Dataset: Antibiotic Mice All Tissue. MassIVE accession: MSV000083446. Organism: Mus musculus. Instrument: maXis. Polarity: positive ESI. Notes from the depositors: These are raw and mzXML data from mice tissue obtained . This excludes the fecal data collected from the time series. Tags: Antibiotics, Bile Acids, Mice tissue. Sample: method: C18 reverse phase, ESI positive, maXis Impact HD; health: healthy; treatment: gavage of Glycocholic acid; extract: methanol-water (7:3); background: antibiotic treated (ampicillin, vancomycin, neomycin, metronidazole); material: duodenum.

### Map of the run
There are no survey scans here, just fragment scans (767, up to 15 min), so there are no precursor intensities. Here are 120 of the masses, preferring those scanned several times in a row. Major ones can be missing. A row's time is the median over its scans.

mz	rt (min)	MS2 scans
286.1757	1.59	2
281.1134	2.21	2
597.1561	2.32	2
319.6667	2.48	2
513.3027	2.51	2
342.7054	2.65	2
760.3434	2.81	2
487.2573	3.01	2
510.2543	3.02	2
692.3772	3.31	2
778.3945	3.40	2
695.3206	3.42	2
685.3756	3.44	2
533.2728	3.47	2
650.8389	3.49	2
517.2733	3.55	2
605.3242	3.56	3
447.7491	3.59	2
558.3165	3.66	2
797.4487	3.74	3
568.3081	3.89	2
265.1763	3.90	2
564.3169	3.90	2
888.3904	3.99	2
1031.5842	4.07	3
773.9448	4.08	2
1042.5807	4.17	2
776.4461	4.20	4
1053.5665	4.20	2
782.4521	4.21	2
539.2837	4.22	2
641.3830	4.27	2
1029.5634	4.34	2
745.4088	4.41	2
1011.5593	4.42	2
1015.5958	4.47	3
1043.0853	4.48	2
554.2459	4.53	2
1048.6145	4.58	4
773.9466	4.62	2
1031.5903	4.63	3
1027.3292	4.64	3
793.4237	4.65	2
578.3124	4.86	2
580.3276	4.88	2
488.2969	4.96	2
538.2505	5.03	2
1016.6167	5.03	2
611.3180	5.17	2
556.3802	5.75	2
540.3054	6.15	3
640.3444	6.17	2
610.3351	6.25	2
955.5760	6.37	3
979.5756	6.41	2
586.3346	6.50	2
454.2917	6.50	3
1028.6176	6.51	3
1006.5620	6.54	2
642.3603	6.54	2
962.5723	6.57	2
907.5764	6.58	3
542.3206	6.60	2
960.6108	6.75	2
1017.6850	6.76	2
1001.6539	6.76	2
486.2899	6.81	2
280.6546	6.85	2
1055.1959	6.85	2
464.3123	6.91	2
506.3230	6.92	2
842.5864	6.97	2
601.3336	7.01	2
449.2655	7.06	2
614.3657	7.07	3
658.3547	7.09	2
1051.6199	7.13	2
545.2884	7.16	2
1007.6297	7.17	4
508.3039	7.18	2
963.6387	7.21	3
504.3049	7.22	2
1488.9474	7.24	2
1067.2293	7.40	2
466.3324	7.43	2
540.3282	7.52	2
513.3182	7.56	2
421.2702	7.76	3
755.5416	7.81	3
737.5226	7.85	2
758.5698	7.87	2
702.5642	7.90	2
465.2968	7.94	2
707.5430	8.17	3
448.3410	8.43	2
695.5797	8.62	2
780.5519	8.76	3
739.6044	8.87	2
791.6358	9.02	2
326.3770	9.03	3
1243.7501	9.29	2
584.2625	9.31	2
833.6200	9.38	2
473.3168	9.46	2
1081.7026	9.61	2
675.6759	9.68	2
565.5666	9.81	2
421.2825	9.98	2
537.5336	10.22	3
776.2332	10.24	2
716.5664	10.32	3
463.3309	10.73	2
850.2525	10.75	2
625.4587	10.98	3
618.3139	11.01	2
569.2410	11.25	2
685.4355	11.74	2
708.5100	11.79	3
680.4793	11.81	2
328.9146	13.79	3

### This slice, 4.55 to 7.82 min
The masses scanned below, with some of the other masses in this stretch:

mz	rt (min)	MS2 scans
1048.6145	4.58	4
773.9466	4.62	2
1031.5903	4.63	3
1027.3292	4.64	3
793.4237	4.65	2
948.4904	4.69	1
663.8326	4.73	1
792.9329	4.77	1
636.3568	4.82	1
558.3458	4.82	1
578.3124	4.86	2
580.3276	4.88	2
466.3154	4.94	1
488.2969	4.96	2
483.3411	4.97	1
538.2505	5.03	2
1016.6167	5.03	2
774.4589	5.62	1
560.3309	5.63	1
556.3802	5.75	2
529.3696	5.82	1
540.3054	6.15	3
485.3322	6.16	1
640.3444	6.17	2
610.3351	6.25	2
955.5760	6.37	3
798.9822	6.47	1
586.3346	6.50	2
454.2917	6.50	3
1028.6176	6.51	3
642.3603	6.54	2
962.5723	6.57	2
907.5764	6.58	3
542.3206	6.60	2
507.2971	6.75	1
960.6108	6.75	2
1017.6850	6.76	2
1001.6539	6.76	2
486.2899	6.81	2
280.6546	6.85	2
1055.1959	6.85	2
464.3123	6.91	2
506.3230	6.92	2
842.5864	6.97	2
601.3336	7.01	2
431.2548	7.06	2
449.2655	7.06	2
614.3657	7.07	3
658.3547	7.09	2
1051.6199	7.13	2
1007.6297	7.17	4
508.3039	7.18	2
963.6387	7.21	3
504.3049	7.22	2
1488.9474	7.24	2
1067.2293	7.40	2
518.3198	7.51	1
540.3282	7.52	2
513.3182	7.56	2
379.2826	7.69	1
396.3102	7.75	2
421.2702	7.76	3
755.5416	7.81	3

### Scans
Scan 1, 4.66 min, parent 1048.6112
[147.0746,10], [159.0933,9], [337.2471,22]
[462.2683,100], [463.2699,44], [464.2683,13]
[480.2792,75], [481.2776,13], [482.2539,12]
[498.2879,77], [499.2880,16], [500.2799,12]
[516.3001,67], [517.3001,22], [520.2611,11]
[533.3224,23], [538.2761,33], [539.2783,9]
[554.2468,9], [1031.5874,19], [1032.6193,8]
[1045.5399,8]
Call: Ion formula probably C52H94N3O14S2+. Another ion of the same compound would help confirm this. Estimated probability 0.88.
Assigned peaks:
- m/z 337.2471 C19H33N2O3+
- m/z 1031.5874 C52H91N2O14S2+ (loss of NH3)

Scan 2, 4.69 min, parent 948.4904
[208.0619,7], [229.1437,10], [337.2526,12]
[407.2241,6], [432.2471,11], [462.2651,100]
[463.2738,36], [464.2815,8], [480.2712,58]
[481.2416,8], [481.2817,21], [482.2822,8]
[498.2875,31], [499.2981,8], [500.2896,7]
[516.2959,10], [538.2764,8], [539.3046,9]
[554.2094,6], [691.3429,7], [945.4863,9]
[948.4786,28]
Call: Ion formula probably C47H75NNaO17+. Estimated probability 0.58.
Assigned peaks:
- m/z 229.1437 C12H21O4+
- m/z 337.2526 C24H33O+
- m/z 481.2817 C29H39NO5+•
- m/z 498.2875 C22H44NO11+
- m/z 516.2959 C29H42NO7+
- m/z 554.2094 C22H36NO15+

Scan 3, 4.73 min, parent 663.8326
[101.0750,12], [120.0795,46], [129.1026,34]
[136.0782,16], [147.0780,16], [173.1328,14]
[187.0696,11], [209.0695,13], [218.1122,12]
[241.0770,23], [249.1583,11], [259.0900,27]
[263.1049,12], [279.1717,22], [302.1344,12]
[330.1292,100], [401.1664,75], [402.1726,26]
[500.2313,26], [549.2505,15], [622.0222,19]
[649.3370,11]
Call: By mass alone: 173.1328 C13H17+, 129.1026 C6H13N2O+.

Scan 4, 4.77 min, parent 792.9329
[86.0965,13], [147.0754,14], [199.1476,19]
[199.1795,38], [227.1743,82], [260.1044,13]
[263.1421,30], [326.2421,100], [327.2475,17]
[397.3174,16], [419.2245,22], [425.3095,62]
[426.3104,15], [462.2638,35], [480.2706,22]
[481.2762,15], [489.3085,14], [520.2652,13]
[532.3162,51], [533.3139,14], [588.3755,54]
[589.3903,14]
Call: By mass alone: 147.0754 C5H11N2O3+, 86.0965 C5H12N+.

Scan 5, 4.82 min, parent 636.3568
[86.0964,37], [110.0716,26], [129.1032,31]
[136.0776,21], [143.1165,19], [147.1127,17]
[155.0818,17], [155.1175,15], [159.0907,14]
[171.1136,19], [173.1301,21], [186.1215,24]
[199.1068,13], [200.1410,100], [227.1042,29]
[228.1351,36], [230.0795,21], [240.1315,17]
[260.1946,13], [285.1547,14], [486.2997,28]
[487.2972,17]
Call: Ion formula probably C31H50N5O9+. This spectrum alone may not be enough to confirm it. Estimated probability 0.61.
Assigned peaks:
- m/z 86.0964 C5H12N+
- m/z 110.0716 C5H8N3+
- m/z 147.1127 C6H15N2O2+
- m/z 155.0818 C7H11N2O2+
- m/z 155.1175 C8H15N2O+
- m/z 159.0907 C10H11N2+
- m/z 199.1068 C9H15N2O3+
- m/z 227.1042 C13H13N3O+•
- m/z 230.0795 C13H12NO3+
- m/z 260.1946 C12H26N3O3+
- m/z 486.2997 C30H38N4O2+•
- m/z 487.2972 C24H43N2O8+ (loss of C7H7N3O)

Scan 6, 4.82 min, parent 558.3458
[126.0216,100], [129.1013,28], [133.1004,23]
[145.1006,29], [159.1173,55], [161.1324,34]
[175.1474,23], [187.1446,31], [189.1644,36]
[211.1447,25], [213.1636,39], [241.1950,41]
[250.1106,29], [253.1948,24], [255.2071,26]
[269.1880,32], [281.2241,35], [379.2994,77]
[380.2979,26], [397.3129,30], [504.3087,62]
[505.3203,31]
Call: Ion C29H52NO7S+, likely [M+H]+ of C29H51NO7S; structure open. Estimated probability 0.84. Class: Steroids and steroid derivatives.
Assigned peaks:
- m/z 126.0216 C2H8NO3S+
- m/z 133.1004 C10H13+
- m/z 145.1006 C11H13+
- m/z 159.1173 C12H15+
- m/z 161.1324 C12H17+
- m/z 175.1474 C13H19+
- m/z 189.1644 C14H21+
- m/z 213.1636 C16H21+
- m/z 241.1950 C18H25+
- m/z 250.1106 C10H20NO4S+
- m/z 253.1948 C19H25+
- m/z 269.1880 C19H25O+
- m/z 281.2241 C21H29+
- m/z 397.3129 C24H45O2S+ (loss of C5H7NO5)
Chance of each structure for C29H51NO7S [M+H]+:
- 8% CC(CCCC(C)C1CCC2C3C(O)CC4CC(O)CC(O)C4(C)C3CCC12C)C(=O)NCCS(=O)(=O)O
- 4% CC(CCCC(C)C1CCC2C3C(O)CC4CC(O)CCC4(C)C3CC(O)C12C)C(=O)NCCS(=O)(=O)O
- 88% not listed

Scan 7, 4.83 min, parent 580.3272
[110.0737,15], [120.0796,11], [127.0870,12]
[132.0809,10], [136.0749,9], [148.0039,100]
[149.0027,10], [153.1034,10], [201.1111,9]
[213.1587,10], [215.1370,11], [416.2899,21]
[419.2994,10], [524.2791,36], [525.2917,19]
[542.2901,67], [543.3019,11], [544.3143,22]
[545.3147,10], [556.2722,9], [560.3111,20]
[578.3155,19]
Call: Appears at about the same time as scan 6, and together they fit one molecule, C29H51NO7S, as [M+H]+ there and [M+Na]+ here. The ion is then C29H51NNaO7S+.

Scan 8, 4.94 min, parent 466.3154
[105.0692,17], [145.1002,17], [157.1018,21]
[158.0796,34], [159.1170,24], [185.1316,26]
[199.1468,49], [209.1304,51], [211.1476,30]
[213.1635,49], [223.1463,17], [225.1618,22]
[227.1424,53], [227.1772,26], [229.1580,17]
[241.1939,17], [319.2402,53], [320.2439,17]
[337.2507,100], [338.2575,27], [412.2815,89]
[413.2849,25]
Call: [M+H]+ of glycocholic acid (C26H43NO6); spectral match. CC(CCC(=O)NCC(=O)O)C1CCC2C3C(O)CC4CC(O)CCC4(C)C3CC(O)C12C.
Assigned peaks:
- m/z 105.0692 C8H9+
- m/z 145.1002 C11H13+
- m/z 159.1170 C12H15+
- m/z 185.1316 C14H17+
- m/z 199.1468 C15H19+
- m/z 211.1476 C16H19+
- m/z 213.1635 C16H21+
- m/z 223.1463 C17H19+
- m/z 225.1618 C17H21+
- m/z 227.1424 C16H19O+
- m/z 229.1580 C16H21O+
- m/z 241.1939 C18H25+
- m/z 319.2402 C24H31+
- m/z 337.2507 C24H33O+
- m/z 338.2575 C24H34O+•
- m/z 412.2815 C26H38NO3+ (loss of 3 H2O)

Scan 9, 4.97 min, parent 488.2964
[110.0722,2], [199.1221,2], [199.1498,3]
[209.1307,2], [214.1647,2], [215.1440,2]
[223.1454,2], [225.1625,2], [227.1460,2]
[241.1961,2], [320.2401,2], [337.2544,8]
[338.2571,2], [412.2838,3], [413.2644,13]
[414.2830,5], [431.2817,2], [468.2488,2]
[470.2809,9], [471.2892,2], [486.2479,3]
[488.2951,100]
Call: Elutes with scan 8, and the two masses fit one molecule, C26H43NO6, as [M+H]+ there and [M+Na]+ here. The ion is then C26H43NNaO6+.

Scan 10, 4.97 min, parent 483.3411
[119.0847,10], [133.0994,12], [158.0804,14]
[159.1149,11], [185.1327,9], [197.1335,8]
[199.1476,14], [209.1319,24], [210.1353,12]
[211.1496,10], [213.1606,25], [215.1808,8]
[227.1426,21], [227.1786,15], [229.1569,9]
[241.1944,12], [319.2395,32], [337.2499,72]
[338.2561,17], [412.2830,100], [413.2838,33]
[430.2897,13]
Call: Appears at about the same time as scan 8, and the two masses fit one molecule, C26H43NO6, as [M+H]+ there and [M+NH4]+ here. Tentatively glycocholic acid, CC(CCC(=O)NCC(=O)O)C1CCC2C3C(O)CC4CC(O)CCC4(C)C3CC(O)C12C (C26H43NO6, [M+NH4]+). Estimated probability 0.69.
Assigned peaks:
- m/z 119.0847 C9H11+
- m/z 158.0804 C7H12NO3+
- m/z 185.1327 C14H17+
- m/z 199.1476 C15H19+
- m/z 209.1319 C16H17+
- m/z 210.1353 C11H18N2O2+•
- m/z 227.1426 C16H19O+
- m/z 227.1786 C17H23+
- m/z 229.1569 C16H21O+
- m/z 241.1944 C18H25+
- m/z 319.2395 C24H31+
- m/z 337.2499 C24H33O+
- m/z 412.2830 C26H38NO3+
Chance of each structure for C26H43NO6 [M+NH4]+:
- 69% glycocholic acid, CC(CCC(=O)NCC(=O)O)C1CCC2C3C(O)CC4CC(O)CCC4(C)C3CC(O)C12C
- 6% glycohyocholic acid, CC(CCC(=O)NCC(=O)O)C1CCC2C3C(O)C(O)C4CC(O)CCC4(C)C3CCC12C
- 3% CC(CCC(=O)NCC(=O)O)C1CCC2C3(O)CCC4CC(O)CCC4(C)C3CC(O)C12C
- 22% not listed

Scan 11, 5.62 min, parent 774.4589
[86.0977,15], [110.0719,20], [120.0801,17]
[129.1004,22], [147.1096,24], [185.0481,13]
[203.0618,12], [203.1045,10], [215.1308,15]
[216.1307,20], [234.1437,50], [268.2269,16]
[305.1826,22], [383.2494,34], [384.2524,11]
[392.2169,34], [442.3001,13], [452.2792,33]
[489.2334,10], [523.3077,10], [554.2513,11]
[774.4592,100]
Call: By mass alone: 120.0801 C8H10N+.

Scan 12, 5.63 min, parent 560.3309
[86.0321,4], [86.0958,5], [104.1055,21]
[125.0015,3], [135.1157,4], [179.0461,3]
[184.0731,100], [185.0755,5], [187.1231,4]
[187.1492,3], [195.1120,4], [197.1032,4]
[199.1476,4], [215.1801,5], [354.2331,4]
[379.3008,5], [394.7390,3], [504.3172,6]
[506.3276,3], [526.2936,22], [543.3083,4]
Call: Ion C28H51NO8P+, likely [M+H]+ of C28H50NO8P; structure open. A better scan would help confirm this. Estimated probability 0.89.
Assigned peaks:
- m/z 86.0958 C5H12N+
- m/z 184.0731 C5H15NO4P+
- m/z 215.1801 C16H23+
- m/z 379.3008 C27H39O+
- m/z 526.2936 C27H45NO7P+

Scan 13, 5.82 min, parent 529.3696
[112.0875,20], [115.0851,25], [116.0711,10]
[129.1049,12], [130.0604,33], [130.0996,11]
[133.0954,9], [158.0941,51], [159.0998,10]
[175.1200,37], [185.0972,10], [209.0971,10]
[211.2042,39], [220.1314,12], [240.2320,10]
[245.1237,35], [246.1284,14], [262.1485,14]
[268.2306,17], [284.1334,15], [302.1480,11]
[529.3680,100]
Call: By mass alone: 116.0711 C5H10NO2+.

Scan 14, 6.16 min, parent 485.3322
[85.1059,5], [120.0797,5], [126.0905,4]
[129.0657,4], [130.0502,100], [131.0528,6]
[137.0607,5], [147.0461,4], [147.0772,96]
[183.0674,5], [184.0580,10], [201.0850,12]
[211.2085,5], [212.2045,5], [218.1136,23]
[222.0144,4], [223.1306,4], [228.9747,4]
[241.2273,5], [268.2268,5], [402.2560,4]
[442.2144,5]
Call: By mass alone: 130.0502 C5H8NO3+, 120.0797 C8H10N+.

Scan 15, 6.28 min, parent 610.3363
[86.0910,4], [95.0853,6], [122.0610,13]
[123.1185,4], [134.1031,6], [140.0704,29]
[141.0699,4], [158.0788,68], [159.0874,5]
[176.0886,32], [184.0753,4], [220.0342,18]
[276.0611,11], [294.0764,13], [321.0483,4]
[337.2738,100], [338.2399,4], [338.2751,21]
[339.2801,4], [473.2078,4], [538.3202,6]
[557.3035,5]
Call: Ion formula probably C28H53NO11P+. Estimated probability 0.66.
Assigned peaks:
- m/z 95.0853 C7H11+
- m/z 140.0704 C7H10NO2+
- m/z 276.0611 C10H15NO6P+
- m/z 294.0764 C17H12NO4+
- m/z 337.2738 C21H37O3+
- m/z 557.3035 C25H50O11P+ (loss of C3H3N)

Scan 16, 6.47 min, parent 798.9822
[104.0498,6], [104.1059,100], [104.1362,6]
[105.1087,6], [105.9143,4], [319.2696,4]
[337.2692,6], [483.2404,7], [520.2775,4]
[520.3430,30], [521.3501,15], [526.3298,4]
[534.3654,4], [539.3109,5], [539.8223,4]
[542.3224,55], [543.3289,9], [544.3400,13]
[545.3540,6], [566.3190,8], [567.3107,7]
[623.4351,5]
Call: By mass alone: 104.1059 C5H14NO+, 104.0498 C7H6N+.

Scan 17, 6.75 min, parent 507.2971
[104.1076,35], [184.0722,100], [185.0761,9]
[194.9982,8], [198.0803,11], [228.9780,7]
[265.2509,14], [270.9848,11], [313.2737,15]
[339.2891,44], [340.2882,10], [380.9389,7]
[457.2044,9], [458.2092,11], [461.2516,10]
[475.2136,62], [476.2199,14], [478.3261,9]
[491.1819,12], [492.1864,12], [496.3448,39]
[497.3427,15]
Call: By mass alone: 104.1076 C5H14NO+.

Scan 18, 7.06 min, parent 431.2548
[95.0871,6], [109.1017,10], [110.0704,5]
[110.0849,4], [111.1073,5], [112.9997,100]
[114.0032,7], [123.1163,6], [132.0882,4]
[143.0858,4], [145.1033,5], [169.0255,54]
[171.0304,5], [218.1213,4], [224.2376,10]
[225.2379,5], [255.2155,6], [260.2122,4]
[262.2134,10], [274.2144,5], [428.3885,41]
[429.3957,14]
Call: Ion formula probably C22H40O6P+. Another ion of the same compound would help confirm this. Estimated probability 0.69.
Assigned peaks:
- m/z 109.1017 C8H13+
- m/z 112.9997 CH6O4P+
- m/z 123.1163 C9H15+
- m/z 143.0858 C11H11+
- m/z 169.0255 C4H10O5P+

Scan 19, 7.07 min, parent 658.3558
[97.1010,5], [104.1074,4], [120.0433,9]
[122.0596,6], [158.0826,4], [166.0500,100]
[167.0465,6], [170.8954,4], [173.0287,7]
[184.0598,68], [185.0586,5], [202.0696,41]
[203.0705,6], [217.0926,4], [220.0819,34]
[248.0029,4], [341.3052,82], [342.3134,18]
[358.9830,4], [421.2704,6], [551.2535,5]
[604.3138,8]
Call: By mass alone: 97.1010 C7H13+. Candidate ion formulas, none certain: C36H52NO10+, score 0.16; C34H53NNaO10+, score 0.10.

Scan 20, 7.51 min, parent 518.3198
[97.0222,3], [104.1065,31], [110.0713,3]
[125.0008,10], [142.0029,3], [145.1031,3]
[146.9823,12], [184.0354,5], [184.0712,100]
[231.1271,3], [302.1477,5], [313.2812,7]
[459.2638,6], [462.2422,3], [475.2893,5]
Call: Ion formula C24H50NNaO7P+; adduct and structure open. Estimated probability 0.95. Class: Glycerophospholipids. A better scan would help confirm this.
Assigned peaks:
- m/z 104.1065 C5H14NO+
- m/z 146.9823 C2H5NaO4P+
- m/z 302.1477 C12H26NNaO4P+

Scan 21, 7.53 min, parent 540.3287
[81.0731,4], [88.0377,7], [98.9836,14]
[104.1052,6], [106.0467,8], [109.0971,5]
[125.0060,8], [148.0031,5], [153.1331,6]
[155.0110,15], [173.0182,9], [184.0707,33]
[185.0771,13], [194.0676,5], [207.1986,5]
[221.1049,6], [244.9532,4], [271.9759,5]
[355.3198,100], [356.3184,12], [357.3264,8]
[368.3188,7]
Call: Ion formula C25H51NO9P+; adduct and structure open. Estimated probability 1.00. Class: Glycerophospholipids.
Assigned peaks:
- m/z 98.9836 H4O4P+
- m/z 155.0110 C3H8O5P+
- m/z 355.3198 C22H43O3+ (loss of C3H8NO6P)

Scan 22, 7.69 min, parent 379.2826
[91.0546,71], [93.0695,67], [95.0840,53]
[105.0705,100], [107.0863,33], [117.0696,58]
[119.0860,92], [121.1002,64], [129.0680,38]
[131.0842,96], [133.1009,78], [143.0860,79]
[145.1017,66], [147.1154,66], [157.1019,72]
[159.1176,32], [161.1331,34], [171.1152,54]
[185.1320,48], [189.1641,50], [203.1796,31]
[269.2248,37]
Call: Ion C23H39O4+, likely [M+H]+ of C23H38O4; structure open. Estimated probability 0.95.
Assigned peaks:
- m/z 91.0546 C7H7+
- m/z 93.0695 C7H9+
- m/z 105.0705 C8H9+
- m/z 117.0696 C9H9+
- m/z 119.0860 C9H11+
- m/z 121.1002 C9H13+
- m/z 131.0842 C10H11+
- m/z 133.1009 C10H13+
- m/z 143.0860 C11H11+
- m/z 145.1017 C11H13+
- m/z 147.1154 C11H15+
- m/z 171.1152 C13H15+
- m/z 185.1320 C14H17+
- m/z 189.1641 C14H21+ (loss of C9H18O4)
- m/z 203.1796 C15H23+ (loss of C8H16O4)
- m/z 269.2248 C20H29+

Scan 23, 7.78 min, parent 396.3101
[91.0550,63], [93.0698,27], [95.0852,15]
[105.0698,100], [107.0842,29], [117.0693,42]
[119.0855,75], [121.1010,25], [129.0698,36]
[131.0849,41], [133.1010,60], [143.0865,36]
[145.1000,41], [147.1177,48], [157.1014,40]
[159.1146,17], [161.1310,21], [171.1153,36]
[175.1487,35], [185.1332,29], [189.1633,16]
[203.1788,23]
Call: Appears at about the same time as scan 22, and the two masses fit one molecule, C23H38O4, as [M+H]+ there and [M+NH4]+ here. Tentatively the lipid MG 20:4 (C23H38O4, [M+NH4]+). Estimated probability 0.57.
Assigned peaks:
- m/z 91.0550 C7H7+
- m/z 93.0698 C7H9+
- m/z 95.0852 C7H11+
- m/z 105.0698 C8H9+
- m/z 107.0842 C8H11+
- m/z 117.0693 C9H9+
- m/z 119.0855 C9H11+
- m/z 121.1010 C9H13+
- m/z 129.0698 C10H9+
- m/z 131.0849 C10H11+
- m/z 133.1010 C10H13+
- m/z 145.1000 C11H13+
- m/z 157.1014 C12H13+
- m/z 161.1310 C12H17+
- m/z 171.1153 C13H15+
- m/z 175.1487 C13H19+
- m/z 189.1633 C14H21+
- m/z 203.1788 C15H23+ (loss of C8H19NO4)

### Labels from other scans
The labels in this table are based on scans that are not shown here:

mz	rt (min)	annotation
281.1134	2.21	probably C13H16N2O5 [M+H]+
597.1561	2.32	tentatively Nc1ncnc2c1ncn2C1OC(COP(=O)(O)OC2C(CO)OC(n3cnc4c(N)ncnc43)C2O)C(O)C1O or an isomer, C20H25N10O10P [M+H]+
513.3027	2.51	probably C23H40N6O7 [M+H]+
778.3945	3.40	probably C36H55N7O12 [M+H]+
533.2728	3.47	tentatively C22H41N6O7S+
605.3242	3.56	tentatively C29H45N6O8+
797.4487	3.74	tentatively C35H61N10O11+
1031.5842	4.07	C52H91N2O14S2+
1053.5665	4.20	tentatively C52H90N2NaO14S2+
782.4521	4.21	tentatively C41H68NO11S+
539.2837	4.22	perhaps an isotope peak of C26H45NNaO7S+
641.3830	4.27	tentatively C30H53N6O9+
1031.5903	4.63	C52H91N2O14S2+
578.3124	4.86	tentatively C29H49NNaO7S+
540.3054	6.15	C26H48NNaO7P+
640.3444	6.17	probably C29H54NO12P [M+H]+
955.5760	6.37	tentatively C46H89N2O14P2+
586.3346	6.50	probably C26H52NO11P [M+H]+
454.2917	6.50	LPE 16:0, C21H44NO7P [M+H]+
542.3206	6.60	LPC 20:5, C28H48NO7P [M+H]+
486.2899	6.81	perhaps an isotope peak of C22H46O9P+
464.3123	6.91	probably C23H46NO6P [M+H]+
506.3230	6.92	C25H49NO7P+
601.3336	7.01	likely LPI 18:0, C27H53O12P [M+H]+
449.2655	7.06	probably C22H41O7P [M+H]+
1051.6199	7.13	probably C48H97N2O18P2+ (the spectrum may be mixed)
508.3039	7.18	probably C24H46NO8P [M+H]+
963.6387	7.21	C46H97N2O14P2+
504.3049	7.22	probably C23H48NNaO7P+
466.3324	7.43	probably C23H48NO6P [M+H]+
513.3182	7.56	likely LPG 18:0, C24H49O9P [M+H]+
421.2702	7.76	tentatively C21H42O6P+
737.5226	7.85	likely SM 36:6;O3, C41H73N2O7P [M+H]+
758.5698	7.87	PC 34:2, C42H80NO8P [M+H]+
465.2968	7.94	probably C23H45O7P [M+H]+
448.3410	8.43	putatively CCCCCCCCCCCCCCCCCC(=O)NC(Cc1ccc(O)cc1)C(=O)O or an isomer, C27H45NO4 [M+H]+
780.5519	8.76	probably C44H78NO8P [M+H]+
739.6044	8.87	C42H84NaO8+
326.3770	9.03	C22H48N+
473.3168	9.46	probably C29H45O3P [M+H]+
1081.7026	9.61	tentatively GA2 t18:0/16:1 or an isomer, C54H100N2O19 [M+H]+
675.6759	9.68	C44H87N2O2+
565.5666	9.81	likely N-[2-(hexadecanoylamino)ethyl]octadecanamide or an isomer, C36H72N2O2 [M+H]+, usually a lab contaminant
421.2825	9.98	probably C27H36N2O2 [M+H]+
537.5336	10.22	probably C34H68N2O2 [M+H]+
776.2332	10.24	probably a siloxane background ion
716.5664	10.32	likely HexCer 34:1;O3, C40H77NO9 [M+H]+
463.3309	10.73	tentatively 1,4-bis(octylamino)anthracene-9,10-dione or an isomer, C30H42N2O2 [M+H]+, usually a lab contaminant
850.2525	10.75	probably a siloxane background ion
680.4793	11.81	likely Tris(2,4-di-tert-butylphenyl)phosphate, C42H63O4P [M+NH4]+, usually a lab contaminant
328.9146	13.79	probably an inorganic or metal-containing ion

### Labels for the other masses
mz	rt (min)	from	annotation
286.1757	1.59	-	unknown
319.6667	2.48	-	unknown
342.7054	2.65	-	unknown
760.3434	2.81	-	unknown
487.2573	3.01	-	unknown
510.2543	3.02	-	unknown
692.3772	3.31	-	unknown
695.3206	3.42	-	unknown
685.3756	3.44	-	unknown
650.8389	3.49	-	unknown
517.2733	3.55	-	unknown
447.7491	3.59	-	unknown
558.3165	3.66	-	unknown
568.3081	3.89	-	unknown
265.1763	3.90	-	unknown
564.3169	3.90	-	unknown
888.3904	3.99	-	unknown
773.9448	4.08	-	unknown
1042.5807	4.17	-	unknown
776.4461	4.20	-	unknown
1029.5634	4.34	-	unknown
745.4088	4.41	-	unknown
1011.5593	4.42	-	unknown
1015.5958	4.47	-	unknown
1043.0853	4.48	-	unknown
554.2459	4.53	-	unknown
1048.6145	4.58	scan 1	tentatively C52H94N3O14S2+
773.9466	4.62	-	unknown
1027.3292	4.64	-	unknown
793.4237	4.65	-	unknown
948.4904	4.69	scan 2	tentatively C47H75NNaO17+
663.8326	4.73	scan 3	unknown
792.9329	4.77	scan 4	unknown
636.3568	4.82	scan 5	tentatively C31H50N5O9+
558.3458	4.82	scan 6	probably C29H51NO7S [M+H]+
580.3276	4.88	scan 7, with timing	probably [M+Na]+ of the molecule that gives 558.3458 (C29H51NO7S)
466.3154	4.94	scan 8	putatively glycocholic acid, C26H43NO6 [M+H]+
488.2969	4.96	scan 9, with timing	probably [M+Na]+ of the molecule that gives 466.3154 (putatively glycocholic acid)
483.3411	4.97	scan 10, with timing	probably [M+NH4]+ of the molecule that gives 466.3154 (putatively glycocholic acid)
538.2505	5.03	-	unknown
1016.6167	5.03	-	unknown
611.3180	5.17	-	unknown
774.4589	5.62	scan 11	unknown
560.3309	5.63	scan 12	probably C28H50NO8P [M+H]+
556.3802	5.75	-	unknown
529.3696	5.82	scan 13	unknown
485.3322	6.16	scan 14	unknown
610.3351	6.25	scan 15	tentatively C28H53NO11P+
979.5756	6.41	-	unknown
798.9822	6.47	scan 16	unknown
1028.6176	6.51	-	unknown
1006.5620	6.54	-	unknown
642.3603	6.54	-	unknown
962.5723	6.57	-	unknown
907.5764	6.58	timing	probably [2M+H]+ of the molecule that gives 454.2917 (LPE 16:0)
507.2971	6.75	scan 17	unknown
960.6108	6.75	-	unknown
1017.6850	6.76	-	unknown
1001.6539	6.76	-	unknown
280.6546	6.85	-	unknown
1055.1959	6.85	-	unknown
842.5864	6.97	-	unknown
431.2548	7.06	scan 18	tentatively C22H40O6P+
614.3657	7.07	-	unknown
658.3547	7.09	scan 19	unknown
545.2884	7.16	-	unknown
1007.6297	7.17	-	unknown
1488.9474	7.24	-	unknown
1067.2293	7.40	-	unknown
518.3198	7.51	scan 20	probably C24H50NNaO7P+
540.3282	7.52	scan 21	C25H51NO9P+
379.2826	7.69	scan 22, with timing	probably [M+H]+ of the molecule that gives 396.3102 (tentatively MG 20:4)
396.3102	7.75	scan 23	tentatively MG 20:4, C23H38O4 [M+NH4]+
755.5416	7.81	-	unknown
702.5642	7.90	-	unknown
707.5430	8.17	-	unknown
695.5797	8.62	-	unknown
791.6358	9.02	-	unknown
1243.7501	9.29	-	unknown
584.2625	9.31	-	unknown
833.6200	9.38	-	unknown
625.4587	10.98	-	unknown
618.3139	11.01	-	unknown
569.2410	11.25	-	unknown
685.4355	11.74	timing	probably [M+Na]+ of the molecule that gives 680.4793 (likely Tris(2,4-di-tert-butylphenyl)phosphate), usually a lab contaminant
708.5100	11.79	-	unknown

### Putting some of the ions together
- At 4.82 min, 2 masses probably come from one molecule, C29H51NO7S: 558.3458 [M+H]+ and 580.3276 [M+Na]+.
- At 4.94 min, 3 masses probably come from one molecule, putatively glycocholic acid (C26H43NO6): 466.3154 [M+H]+, 488.2969 [M+Na]+ and 483.3411 [M+NH4]+.
- At 6.50 min, 2 masses probably come from one molecule, LPE 16:0 (C21H44NO7P): 454.2917 [M+H]+ and 907.5764 [2M+H]+.
- At 7.75 min, 2 masses probably come from one molecule, tentatively MG 20:4 (C23H38O4): 396.3102 [M+NH4]+ and 379.2826 [M+H]+.
- At 11.81 min, 2 masses probably come from one molecule, likely Tris(2,4-di-tert-butylphenyl)phosphate (C42H63O4P), usually a lab contaminant: 680.4793 [M+NH4]+ and 685.4355 [M+Na]+.